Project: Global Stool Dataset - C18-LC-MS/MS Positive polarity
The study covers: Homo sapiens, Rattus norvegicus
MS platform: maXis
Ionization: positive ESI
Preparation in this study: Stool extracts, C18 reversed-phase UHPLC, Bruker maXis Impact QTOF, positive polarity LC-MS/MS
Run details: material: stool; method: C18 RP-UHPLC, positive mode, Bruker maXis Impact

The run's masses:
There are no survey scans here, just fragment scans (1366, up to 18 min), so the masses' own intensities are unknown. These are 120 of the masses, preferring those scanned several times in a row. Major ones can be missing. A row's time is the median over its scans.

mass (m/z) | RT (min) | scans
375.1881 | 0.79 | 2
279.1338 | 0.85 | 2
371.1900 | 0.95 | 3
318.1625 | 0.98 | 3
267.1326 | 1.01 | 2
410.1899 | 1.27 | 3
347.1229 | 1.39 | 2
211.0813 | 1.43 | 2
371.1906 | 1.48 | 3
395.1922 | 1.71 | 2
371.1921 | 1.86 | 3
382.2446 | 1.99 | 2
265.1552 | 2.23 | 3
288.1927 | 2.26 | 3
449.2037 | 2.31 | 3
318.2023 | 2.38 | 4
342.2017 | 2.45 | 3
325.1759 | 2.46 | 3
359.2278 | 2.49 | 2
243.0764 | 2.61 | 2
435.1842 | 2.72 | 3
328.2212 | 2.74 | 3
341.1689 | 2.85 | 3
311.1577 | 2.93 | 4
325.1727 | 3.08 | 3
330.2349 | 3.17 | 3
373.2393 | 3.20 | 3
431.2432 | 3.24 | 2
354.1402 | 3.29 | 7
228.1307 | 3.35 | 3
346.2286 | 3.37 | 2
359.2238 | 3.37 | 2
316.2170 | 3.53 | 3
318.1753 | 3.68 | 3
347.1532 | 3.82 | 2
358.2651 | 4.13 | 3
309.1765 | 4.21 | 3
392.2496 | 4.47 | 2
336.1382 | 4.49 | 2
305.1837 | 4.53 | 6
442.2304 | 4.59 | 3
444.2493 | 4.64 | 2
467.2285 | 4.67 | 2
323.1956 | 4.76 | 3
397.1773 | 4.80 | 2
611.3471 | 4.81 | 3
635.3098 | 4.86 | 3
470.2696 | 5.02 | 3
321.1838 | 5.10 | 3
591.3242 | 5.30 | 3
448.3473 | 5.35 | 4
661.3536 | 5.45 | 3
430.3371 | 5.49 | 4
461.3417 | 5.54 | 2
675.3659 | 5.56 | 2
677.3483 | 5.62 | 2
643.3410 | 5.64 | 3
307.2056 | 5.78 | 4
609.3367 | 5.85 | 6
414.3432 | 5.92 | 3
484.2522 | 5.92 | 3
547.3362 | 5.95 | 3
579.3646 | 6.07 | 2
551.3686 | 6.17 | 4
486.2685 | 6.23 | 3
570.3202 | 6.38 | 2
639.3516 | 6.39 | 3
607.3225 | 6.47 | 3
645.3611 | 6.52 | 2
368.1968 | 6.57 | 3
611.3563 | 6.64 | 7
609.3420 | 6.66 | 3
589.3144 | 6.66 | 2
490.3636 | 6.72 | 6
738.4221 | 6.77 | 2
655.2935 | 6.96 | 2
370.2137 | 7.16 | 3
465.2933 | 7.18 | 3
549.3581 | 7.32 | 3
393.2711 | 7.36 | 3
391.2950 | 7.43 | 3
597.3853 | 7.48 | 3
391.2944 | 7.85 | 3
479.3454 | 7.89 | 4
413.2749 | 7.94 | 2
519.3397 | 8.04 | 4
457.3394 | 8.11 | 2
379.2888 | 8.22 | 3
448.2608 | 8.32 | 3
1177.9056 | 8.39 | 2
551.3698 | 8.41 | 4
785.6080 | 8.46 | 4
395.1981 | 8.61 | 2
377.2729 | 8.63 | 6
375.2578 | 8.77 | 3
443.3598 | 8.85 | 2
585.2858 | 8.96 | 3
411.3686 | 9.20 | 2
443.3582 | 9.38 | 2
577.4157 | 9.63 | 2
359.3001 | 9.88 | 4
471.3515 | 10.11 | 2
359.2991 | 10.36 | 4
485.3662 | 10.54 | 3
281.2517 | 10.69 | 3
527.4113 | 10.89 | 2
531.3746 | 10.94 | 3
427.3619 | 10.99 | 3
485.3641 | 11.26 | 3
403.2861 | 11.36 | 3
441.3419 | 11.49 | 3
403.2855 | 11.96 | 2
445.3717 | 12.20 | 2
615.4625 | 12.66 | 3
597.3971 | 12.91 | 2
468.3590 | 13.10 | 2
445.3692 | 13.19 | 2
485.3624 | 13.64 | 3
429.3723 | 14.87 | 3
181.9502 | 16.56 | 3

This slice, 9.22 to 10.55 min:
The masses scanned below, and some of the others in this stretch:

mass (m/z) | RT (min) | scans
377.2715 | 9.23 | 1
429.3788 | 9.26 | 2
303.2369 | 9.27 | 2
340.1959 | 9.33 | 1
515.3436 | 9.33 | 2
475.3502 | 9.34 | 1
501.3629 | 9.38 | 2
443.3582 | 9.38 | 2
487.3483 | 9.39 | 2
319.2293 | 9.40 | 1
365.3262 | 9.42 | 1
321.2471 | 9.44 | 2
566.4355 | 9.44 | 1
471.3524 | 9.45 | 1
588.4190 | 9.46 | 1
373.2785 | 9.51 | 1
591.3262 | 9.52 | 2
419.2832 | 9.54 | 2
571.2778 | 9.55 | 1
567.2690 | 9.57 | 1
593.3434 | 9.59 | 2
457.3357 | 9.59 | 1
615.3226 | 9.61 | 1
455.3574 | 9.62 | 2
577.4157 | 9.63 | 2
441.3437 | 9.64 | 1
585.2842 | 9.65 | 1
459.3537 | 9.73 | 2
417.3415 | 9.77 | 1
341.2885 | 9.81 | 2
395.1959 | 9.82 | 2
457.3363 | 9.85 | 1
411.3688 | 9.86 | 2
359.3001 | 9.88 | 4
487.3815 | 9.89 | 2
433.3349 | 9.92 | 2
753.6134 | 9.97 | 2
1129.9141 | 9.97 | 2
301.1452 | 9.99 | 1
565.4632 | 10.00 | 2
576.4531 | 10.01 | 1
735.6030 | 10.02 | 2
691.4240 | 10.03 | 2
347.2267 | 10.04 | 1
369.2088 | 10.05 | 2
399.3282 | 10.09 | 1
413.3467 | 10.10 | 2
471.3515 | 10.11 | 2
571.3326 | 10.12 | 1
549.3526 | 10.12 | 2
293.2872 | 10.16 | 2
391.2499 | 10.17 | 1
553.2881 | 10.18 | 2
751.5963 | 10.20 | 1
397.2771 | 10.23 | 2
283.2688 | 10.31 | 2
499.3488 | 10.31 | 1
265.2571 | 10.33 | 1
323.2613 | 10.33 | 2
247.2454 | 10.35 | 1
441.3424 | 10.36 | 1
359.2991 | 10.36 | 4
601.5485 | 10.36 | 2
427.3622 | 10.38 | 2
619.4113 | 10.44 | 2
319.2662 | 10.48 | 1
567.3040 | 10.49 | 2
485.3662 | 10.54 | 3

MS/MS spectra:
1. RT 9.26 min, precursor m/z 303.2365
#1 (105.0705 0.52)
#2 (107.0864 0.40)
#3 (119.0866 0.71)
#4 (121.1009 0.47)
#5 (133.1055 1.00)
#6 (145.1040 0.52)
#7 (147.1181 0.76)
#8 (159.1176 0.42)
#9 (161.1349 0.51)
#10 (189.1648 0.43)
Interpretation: No confident match or formula.

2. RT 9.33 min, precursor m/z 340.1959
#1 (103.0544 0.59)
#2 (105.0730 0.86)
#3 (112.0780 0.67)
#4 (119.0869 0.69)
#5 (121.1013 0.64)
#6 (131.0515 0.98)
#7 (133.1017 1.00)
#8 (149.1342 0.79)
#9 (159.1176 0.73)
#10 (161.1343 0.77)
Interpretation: Fragments with one fitting formula: 159.1176 C12H15+, 133.1017 C10H13+, 121.1013 C9H13+, 103.0544 C8H7+. Ranked ion formulas (unconfirmed): C18H30NO3S+ 0.09.

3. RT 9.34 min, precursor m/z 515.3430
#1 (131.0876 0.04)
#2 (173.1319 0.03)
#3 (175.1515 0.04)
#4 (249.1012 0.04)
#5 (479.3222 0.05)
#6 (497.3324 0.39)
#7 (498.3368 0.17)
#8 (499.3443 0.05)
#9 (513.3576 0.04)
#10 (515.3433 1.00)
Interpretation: Precursor loses H2O to 497.3324, 2 H2O to 479.3222. Fragments with one fitting formula: 173.1319 C13H17+.

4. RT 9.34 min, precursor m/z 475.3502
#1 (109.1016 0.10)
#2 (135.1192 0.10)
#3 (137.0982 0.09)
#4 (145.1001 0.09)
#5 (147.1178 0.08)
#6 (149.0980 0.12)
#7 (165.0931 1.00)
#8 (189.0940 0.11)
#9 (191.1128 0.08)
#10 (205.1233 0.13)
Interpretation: Fragments with one fitting formula: 109.1016 C8H13+.

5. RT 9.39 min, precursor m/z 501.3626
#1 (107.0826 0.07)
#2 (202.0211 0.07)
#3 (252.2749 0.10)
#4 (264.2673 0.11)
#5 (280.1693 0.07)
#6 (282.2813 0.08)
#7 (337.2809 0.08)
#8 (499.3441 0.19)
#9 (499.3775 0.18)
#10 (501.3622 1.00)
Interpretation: No annotation.

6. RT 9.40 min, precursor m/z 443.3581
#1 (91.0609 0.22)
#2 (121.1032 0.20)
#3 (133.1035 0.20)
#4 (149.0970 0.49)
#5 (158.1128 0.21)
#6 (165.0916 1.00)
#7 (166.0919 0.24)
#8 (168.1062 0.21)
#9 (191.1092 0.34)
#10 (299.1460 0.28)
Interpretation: Fragments with one fitting formula: 149.0970 C10H13O+.

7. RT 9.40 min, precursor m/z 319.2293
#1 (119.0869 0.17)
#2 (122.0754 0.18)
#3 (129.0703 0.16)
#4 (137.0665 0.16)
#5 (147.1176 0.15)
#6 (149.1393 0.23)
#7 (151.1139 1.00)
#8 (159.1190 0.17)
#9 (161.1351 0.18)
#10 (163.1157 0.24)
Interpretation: Fragments with one fitting formula: 149.1393 C5H17N4O+, 147.1176 C11H15+, 129.0703 C10H9+.

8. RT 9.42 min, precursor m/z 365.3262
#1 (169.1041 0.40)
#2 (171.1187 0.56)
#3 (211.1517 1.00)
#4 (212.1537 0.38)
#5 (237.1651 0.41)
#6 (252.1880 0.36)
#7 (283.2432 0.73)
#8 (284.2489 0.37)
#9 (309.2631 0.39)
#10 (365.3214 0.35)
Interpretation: Precursor loses C4H8 to 309.2631.

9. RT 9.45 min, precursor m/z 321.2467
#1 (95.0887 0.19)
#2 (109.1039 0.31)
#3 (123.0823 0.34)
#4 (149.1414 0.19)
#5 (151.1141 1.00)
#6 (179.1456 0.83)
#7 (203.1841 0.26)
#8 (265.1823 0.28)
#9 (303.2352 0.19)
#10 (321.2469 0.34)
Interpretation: Precursor loses H2O to 303.2352, C4H8 to 265.1823.

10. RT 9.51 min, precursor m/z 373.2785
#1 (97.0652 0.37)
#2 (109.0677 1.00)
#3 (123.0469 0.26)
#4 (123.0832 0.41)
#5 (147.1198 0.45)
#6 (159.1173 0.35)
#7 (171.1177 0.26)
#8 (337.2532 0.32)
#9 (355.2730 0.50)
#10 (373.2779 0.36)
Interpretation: Fragments with one fitting formula: 159.1173 C12H15+.

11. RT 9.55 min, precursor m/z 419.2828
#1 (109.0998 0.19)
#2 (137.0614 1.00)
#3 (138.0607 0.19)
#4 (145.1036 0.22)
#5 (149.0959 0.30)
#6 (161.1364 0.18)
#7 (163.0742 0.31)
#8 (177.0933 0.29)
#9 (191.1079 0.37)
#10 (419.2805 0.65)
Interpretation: Best ion formula, uncertain: C25H39O5+. This scan alone may not settle the call. Some main peaks are unassigned, so the spectrum may be mixed.

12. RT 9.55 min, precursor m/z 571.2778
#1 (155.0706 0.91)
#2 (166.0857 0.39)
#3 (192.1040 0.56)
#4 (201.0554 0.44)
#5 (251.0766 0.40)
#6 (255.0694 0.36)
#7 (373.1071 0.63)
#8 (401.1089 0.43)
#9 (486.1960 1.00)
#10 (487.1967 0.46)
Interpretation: C34H39N2O6+; most likely C34H38N2O6 as [M+H]+. No structure assigned. Class: Benzodioxoles. This scan alone may not settle the call.
Peak formulas, by exact mass:
- m/z 155.0706 C8H11O3+
- m/z 166.0857 C9H12NO2+
- m/z 201.0554 C12H9O3+
- m/z 373.1071 C23H17O5+
- m/z 401.1089 C23H17N2O5+
Ranked candidates for C34H38N2O6 [M+H]+:
- O=C(C1C=CC(c2ccc3c(c2)OCO3)C(C=Cc2ccc3c(c2)OCO3)C1C(=O)N1CCCCC1)N1CCCCC1: 0.23
- O=C(C1C=CC(c2ccc3c(c2)OCO3)C(C(=O)N2CCCCC2)C1C=Cc1ccc2c(c1)OCO2)N1CCCCC1: 0.10
- Pipercyclobutanamide A(rel), O=C(C=CC1C(C=Cc2ccc3c(c2)OCO3)C(C(=O)N2CCCCC2)C1c1ccc2c(c1)OCO2)N1CCCCC1: 0.04
- O=C(C=CC1C(c2ccc3c(c2)OCO3)C=CC(C(=O)N2CCCCC2)C1c1ccc2c(c1)OCO2)N1CCCCC1: 0.04
- not listed: 0.59

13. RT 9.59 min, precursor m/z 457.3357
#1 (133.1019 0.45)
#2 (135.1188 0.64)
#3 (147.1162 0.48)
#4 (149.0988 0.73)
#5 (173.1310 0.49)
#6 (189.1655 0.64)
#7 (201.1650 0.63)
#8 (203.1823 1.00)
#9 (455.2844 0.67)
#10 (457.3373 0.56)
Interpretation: Best ion formula, uncertain: C23H45N4O5+. This spectrum alone may not be enough to confirm it.

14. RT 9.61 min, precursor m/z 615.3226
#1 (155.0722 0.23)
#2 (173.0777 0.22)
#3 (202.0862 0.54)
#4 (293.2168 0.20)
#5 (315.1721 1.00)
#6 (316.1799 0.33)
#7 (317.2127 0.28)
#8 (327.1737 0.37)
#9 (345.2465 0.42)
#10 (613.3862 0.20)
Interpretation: Unknown.

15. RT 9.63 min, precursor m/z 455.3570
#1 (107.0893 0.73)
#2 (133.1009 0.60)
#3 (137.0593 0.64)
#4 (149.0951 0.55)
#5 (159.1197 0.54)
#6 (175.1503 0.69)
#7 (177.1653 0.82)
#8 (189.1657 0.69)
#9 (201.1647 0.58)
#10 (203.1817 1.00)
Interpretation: Fragments with one fitting formula: 133.1009 C10H13+.

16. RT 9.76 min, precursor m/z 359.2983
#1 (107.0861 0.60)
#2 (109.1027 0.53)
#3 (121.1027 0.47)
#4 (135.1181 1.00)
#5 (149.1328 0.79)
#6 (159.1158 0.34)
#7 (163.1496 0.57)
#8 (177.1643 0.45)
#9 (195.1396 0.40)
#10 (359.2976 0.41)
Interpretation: Fragments with one fitting formula: 149.1328 C11H17+, 107.0861 C8H11+.

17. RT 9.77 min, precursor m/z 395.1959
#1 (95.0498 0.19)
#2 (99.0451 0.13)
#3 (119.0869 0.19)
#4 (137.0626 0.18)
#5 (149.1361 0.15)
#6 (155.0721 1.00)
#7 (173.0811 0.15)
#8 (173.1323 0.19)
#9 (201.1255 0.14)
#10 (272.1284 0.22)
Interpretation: Best ion formula, uncertain: C23H27N2O4+.
Peak formulas, by exact mass:
- m/z 95.0498 C6H7O+
- m/z 99.0451 C5H7O2+
- m/z 173.0811 C8H13O4+
- m/z 173.1323 C13H17+
- m/z 201.1255 C14H17O+
- m/z 272.1284 C16H18NO3+

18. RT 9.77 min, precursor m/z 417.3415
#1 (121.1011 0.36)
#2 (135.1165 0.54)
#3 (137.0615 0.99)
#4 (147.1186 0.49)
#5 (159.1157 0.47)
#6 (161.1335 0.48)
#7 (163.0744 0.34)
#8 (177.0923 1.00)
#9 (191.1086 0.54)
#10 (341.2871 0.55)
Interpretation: Fragments with one fitting formula: 135.1165 C10H15+, 121.1011 C9H13+.

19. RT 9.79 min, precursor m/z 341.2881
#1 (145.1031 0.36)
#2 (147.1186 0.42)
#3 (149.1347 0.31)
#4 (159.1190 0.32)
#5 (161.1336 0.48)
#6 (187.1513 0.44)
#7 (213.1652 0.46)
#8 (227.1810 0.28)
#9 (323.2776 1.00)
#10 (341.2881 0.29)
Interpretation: Precursor loses H2O to 323.2776.

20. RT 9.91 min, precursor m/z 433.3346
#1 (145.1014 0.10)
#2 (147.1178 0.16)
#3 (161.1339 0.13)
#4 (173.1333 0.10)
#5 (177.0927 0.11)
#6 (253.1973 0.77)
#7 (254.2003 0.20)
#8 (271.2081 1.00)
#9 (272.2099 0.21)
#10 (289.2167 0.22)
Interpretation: Composition C27H45O4+; not identified further. This scan alone may not settle the call.

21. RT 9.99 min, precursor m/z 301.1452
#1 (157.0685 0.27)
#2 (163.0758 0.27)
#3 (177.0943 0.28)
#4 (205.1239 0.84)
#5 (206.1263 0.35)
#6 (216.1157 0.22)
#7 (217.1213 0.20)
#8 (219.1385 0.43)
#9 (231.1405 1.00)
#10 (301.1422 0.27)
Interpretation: Best ion formula, uncertain: C18H21O4+. This scan alone may not settle the call.

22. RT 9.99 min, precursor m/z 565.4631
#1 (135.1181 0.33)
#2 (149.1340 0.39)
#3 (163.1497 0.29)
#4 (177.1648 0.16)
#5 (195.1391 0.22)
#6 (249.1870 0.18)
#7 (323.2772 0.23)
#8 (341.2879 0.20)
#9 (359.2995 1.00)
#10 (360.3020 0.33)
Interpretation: Unassigned.

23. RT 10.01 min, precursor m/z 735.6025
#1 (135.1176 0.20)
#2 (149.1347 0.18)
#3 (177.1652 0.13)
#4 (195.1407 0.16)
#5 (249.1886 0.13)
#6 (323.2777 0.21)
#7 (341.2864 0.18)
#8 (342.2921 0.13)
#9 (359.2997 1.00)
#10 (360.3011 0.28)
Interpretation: Fragments with one fitting formula: 135.1176 C10H15+.

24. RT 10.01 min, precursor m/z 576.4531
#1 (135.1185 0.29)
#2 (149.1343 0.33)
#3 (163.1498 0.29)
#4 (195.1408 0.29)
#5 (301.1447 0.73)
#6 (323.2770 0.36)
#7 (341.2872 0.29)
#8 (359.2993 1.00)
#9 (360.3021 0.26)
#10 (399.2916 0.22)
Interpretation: No confident match or formula.

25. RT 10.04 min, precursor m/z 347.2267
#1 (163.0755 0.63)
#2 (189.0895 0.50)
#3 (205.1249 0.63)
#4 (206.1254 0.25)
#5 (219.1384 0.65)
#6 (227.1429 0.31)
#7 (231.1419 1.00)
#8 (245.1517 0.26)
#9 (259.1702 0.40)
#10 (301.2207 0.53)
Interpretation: Precursor loses CH2O2 to 301.2207.

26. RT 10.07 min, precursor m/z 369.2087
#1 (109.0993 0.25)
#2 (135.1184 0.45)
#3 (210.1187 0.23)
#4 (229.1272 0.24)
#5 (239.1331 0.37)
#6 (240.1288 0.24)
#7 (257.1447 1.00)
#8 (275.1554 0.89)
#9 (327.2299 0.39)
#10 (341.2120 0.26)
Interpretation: Precursor loses CO to 341.2120.

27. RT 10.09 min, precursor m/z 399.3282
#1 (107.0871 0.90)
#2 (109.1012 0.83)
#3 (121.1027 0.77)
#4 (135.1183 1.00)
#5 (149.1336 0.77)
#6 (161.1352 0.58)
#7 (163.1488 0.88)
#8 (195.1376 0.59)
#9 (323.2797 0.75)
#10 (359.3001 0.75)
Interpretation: Best ion formula, uncertain: C27H43O2+. This scan alone may not settle the call. Some main peaks are unassigned, so the spectrum may be mixed.

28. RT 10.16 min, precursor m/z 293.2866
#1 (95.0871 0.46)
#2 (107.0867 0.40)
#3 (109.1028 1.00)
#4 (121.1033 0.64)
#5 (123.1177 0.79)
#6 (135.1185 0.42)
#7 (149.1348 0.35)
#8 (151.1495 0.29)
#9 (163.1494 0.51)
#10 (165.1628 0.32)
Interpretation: Fragments with one fitting formula: 123.1177 C9H15+.

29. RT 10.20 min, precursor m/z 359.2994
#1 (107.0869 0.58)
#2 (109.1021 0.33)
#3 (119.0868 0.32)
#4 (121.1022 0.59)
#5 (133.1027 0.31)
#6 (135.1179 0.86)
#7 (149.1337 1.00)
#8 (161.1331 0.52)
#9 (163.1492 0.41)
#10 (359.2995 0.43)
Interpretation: Fragments with one fitting formula: 121.1022 C9H13+, 109.1021 C8H13+.

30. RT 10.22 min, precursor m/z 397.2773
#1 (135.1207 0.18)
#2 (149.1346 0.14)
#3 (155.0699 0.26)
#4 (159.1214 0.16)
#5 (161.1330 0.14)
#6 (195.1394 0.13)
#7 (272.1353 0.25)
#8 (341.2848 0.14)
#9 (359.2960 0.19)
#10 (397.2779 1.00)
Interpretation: Fragments with one fitting formula: 161.1330 C12H17+.

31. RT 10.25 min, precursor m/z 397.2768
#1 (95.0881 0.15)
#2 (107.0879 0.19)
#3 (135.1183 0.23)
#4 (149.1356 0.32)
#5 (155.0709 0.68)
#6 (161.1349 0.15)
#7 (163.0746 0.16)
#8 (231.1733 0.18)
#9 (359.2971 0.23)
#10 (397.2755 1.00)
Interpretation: Unknown.

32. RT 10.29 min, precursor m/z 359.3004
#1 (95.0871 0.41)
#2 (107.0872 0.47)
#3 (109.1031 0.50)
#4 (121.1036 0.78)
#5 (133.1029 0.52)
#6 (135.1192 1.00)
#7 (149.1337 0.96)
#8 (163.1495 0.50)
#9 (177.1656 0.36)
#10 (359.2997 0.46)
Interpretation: Not annotated.

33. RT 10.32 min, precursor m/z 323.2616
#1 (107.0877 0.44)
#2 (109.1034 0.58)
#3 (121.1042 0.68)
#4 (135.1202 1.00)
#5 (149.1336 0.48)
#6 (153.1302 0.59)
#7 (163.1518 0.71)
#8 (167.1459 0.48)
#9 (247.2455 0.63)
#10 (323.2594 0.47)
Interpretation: No annotation.

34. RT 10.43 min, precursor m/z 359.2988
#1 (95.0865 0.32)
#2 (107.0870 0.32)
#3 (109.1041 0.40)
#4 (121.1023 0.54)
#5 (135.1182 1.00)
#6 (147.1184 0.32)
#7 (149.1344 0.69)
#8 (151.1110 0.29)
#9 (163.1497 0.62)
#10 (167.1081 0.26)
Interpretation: Fragments with one fitting formula: 95.0865 C7H11+.

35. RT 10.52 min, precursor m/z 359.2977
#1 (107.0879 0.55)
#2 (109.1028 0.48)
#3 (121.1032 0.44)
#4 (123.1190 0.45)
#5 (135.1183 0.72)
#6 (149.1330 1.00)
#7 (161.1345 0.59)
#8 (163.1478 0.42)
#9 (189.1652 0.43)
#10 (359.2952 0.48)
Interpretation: Fragments with one fitting formula: 149.1330 C11H17+.

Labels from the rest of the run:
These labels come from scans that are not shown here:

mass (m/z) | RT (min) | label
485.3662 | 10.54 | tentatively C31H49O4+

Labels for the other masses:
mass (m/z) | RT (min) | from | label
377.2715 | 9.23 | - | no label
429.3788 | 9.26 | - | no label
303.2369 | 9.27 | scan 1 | no label
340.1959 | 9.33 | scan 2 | no label
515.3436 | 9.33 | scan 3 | no label
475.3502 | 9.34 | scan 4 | no label
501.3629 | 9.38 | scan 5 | no label
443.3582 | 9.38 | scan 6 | no label
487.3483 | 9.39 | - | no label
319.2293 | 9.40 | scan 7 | no label
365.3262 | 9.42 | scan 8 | no label
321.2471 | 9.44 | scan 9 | no label
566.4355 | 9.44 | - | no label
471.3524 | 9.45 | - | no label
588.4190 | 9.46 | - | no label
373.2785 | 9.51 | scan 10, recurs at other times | no label (perhaps background, or a peak's tail)
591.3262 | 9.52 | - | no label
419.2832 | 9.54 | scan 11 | tentatively C25H39O5+ (the spectrum may be mixed)
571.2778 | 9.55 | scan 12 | probably C34H38N2O6 [M+H]+
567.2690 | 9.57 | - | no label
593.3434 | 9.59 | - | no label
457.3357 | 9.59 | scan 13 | tentatively C23H45N4O5+
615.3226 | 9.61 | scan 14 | no label
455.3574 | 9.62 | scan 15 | no label
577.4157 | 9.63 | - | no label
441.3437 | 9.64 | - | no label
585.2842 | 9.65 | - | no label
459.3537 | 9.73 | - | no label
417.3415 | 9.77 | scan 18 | no label
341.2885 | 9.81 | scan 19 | no label
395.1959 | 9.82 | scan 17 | tentatively C23H27N2O4+
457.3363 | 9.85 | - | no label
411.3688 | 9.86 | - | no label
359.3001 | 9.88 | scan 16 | no label
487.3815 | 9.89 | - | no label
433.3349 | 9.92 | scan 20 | probably C27H45O4+
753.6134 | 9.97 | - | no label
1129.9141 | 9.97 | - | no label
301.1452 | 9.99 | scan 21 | tentatively C18H21O4+
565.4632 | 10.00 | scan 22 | no label
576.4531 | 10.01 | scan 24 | no label
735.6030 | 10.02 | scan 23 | no label
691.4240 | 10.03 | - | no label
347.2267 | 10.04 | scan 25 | no label
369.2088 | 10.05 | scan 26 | no label
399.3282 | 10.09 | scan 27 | tentatively C27H43O2+ (the spectrum may be mixed)
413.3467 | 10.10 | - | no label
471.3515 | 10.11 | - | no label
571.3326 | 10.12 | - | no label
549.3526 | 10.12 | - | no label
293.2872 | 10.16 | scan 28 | no label
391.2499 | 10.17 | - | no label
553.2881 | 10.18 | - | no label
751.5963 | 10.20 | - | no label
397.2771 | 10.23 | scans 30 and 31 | no label
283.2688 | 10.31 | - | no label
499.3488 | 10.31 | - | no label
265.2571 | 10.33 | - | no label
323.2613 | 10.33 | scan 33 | no label
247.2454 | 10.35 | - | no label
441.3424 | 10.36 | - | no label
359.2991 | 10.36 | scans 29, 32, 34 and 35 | no label
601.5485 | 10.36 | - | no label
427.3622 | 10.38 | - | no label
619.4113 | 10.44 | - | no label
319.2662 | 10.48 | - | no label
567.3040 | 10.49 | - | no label